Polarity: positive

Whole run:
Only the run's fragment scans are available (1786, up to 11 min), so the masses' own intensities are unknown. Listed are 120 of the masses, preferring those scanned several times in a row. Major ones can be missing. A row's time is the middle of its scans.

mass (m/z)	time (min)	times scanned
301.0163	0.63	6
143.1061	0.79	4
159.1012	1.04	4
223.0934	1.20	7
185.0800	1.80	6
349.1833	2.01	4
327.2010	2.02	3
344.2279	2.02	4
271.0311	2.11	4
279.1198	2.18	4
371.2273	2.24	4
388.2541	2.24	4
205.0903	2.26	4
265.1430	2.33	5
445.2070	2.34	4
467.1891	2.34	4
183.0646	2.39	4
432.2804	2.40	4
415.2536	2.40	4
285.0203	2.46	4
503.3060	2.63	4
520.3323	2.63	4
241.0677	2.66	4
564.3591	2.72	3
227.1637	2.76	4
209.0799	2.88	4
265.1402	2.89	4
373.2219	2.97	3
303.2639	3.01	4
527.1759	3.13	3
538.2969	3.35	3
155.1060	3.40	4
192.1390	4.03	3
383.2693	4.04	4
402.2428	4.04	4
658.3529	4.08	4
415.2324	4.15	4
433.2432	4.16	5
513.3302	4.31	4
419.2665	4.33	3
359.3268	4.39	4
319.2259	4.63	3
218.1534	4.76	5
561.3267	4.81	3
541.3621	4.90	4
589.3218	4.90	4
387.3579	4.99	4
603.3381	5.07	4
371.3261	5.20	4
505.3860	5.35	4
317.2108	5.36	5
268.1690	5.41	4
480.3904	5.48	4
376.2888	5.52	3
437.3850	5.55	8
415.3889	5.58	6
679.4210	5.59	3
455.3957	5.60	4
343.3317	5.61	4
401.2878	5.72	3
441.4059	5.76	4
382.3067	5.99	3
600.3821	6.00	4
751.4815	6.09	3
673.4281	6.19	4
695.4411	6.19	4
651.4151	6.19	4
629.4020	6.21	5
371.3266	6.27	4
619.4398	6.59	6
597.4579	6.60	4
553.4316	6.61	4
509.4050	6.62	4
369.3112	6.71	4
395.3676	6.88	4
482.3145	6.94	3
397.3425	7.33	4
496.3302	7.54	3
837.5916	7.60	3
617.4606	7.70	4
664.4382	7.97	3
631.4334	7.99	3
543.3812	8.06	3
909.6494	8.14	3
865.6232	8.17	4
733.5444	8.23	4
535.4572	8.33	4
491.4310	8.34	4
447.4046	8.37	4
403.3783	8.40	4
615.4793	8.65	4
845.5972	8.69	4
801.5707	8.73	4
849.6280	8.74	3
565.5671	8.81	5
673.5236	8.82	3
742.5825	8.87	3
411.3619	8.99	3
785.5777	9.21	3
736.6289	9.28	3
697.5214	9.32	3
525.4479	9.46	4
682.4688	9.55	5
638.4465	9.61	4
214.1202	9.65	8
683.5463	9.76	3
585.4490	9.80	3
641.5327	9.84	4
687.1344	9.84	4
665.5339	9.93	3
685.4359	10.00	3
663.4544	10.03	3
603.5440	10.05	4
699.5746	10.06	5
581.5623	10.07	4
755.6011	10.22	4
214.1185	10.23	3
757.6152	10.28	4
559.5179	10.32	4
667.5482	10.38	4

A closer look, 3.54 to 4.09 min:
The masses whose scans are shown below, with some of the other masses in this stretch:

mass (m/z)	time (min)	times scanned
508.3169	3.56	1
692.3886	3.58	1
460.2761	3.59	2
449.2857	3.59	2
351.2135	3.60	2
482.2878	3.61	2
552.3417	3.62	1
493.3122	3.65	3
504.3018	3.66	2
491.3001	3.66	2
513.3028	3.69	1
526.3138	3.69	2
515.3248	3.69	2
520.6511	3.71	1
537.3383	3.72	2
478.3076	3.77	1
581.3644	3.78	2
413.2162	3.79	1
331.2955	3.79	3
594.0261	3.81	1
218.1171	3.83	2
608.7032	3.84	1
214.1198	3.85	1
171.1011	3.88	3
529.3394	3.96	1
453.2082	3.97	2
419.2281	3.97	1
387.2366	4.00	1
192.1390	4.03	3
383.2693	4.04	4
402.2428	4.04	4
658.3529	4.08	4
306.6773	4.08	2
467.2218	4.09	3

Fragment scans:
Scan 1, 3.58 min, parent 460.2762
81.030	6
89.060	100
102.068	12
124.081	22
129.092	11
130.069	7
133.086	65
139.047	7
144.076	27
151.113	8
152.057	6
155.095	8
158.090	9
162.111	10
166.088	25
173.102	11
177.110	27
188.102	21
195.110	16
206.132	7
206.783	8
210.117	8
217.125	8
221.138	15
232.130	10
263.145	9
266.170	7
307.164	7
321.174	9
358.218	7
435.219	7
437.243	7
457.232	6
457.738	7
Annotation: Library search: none. No confident formula. Low-mass fragments fit 173.102 C6H13N4O2+, 144.076 C5H10N3O2+.

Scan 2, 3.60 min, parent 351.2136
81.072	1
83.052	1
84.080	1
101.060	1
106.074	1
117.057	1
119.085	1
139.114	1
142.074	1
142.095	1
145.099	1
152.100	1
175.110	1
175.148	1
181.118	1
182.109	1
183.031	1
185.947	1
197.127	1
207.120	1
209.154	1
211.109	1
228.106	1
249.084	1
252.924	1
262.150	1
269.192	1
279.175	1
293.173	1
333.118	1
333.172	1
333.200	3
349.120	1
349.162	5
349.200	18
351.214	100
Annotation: Tentative composition C18H32NaO5+. A better scan would help confirm this.

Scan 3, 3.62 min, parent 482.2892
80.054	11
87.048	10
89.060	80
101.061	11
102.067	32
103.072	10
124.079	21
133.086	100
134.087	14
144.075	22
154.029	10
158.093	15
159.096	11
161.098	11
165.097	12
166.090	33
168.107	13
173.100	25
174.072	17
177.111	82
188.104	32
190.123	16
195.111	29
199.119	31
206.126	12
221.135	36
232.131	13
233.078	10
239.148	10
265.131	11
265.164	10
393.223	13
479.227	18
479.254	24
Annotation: Tentative composition C29H40NO5+.

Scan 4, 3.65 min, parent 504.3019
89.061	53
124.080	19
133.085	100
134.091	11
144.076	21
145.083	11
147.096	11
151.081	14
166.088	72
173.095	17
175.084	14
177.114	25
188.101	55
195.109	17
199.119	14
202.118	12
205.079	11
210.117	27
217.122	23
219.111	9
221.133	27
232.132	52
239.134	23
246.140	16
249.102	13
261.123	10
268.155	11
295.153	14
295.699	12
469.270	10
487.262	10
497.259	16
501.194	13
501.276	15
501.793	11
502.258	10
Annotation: Composition C21H46NO12+; not identified further. A better scan would help confirm this.

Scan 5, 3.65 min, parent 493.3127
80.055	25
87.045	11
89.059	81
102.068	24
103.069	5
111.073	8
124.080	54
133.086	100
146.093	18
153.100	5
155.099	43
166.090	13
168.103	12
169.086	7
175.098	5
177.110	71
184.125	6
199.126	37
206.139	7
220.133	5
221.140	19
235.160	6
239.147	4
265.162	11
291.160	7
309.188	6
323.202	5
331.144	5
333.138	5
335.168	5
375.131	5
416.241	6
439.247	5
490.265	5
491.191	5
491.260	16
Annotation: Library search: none. No confident formula. Low-mass fragments fit 133.086 C6H13O3+, 89.059 C4H9O2+. Possible markers: 133.086 (polyethylene glycol unit), 89.059 (polyethylene glycol unit).

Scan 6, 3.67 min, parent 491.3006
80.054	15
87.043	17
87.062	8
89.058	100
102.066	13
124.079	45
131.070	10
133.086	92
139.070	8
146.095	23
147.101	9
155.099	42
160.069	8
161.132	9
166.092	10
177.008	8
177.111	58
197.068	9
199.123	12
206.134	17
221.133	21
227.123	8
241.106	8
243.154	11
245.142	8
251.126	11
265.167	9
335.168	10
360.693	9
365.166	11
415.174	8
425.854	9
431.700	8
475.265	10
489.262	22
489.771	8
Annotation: Tentative composition C28H43O7+. A better scan would help confirm this. (p = 0.89)

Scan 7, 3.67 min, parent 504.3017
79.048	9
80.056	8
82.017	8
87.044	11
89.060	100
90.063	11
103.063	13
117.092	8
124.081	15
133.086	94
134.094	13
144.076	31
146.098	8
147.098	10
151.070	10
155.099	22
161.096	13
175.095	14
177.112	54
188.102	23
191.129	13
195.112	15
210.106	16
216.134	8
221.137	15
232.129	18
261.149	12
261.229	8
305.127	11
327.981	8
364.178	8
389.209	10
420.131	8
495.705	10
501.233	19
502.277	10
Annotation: Composition C21H46NO12+; not identified further. (p = 0.93)

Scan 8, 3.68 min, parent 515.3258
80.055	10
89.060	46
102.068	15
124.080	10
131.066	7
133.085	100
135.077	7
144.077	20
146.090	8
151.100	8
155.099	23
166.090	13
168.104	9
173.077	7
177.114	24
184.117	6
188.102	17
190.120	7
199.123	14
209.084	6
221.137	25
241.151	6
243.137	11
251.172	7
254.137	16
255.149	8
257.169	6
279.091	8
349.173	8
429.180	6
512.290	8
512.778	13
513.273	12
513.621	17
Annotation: Tentative composition C23H48NO11+. The selected precursor is its M+1 isotope peak. (p = 0.70)

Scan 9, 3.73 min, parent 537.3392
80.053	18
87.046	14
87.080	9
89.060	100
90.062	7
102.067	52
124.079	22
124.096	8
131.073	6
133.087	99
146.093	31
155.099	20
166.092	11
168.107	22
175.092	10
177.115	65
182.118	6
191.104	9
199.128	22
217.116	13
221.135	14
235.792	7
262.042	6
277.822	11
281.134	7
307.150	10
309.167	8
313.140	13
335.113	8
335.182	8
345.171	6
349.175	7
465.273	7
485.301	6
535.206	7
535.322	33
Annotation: Tentative composition C27H54O6PS+. A better scan would help confirm this.

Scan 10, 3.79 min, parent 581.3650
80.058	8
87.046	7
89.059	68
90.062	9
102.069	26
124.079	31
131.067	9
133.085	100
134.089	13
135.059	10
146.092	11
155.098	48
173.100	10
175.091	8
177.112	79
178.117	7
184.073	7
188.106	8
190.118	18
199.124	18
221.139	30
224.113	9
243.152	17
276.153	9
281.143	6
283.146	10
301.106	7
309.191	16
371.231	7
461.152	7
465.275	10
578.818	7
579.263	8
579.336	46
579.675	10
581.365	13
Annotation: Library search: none. No confident formula. Low-mass fragments fit 146.092 C5H12N3O2+, 89.059 C4H9O2+. Possible markers: 89.059 (polyethylene glycol unit).

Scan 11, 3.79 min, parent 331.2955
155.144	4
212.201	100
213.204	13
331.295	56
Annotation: [M]+ of C18H39N2O3; best candidate, uncertain: CCCCCCCCCC(=O)NCCC[N+](C)(C)CC(O)CO. (p = 0.51). Class: Fatty Acyls.
Structure candidates for C18H39N2O3 [M]+, most likely first:
- CCCCCCCCCC(=O)NCCC[N+](C)(C)CC(O)CO (51%)
- not listed (49%)

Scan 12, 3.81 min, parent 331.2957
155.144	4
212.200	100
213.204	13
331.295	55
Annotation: [M]+ of C18H39N2O3; best candidate, uncertain: CCCCCCCCCC(=O)NCCC[N+](C)(C)CC(O)CO. (p = 0.51).
Structure candidates for C18H39N2O3 [M]+, most likely first:
- CCCCCCCCCC(=O)NCCC[N+](C)(C)CC(O)CO (51%)
- not listed (49%)

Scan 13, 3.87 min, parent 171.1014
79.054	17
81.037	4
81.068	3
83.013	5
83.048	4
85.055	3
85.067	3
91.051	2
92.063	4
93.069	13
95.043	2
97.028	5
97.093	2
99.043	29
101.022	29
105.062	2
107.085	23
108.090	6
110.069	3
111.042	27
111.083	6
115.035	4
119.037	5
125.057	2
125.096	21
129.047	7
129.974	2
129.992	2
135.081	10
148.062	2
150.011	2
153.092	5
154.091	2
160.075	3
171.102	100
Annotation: Tentative composition C9H15O3+. A better scan would help confirm this.

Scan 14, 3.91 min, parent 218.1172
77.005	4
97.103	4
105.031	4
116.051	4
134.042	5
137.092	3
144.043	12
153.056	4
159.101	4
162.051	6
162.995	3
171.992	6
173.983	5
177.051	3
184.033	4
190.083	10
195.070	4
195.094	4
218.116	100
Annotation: Tentative composition C13H16NO2+.

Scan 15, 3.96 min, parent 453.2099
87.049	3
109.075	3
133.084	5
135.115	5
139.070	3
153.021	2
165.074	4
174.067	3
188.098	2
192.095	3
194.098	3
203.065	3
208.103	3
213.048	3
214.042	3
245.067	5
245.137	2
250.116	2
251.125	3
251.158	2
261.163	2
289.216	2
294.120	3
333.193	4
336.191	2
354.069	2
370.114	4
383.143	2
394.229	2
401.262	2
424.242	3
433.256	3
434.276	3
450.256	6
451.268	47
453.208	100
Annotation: Tentative composition C21H34NaO9+. This ion alone may not settle the call.

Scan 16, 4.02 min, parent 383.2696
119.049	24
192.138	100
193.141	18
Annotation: Likely DEET, CCN(CC)C(=O)c1cccc(C)c1 (C12H17NO, [2M+H]+). This ion alone may not settle the call. (p = 0.82)

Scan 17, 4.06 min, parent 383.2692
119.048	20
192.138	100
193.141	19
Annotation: Assigned product ions: 192.138 C12H18NO+, 119.048 C8H7O+. Composition C24H35N2O2+; not identified further. (p = 1.00) Class: Benzene and substituted derivatives.

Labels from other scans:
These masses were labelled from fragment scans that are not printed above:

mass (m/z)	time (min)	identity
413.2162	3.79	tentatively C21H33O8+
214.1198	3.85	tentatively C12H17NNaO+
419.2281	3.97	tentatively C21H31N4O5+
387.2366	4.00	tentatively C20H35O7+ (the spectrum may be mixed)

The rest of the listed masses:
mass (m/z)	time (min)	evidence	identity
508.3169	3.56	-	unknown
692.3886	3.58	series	probably an ethoxylated polymer, in a series 44.026 Da apart in neutral mass
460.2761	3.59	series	probably an ethoxylated polymer, in a series 44.026 Da apart in neutral mass
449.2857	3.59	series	probably an ethoxylated polymer, in a series 44.026 Da apart in neutral mass
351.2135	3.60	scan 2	tentatively C18H32NaO5+
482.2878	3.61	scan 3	tentatively C29H40NO5+, in a PEG-type series, so probably a contaminant
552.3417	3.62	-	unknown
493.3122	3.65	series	probably an ethoxylated polymer, in a series 44.026 Da apart in neutral mass
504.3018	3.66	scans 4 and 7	probably C21H46NO12+, in a PEG-type series, so probably a contaminant
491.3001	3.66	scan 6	tentatively C28H43O7+, in a PEG-type series, so probably a contaminant
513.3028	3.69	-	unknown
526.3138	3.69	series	probably an ethoxylated polymer, in a series 44.026 Da apart in neutral mass
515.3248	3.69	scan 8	perhaps an isotope peak of C23H48NO11+, in a PEG-type series, so probably a contaminant
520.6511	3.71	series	probably an ethoxylated polymer, in a series 44.026 Da apart in neutral mass
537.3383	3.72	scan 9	tentatively C27H54O6PS+, in a PEG-type series, so probably a contaminant
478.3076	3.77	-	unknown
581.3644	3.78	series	probably an ethoxylated polymer, in a series 44.026 Da apart in neutral mass
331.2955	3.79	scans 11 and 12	tentatively CCCCCCCCCC(=O)NCCC[N+](C)(C)CC(O)CO, C18H39N2O3 [M]+, usually a lab contaminant
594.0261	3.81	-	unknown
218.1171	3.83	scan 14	tentatively C13H16NO2+
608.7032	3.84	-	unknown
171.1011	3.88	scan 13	tentatively C9H15O3+
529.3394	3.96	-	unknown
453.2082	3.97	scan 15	tentatively C21H34NaO9+
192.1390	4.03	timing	probably [M+H]+ of the molecule that gives 383.2693 (likely DEET)
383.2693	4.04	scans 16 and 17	likely DEET, C12H17NO [2M+H]+
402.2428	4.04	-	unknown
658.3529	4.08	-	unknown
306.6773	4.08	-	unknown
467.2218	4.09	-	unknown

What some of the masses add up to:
- At 4.04 min, 2 masses probably come from one molecule, likely DEET (C12H17NO): 383.2693 [2M+H]+ and 192.1390 [M+H]+.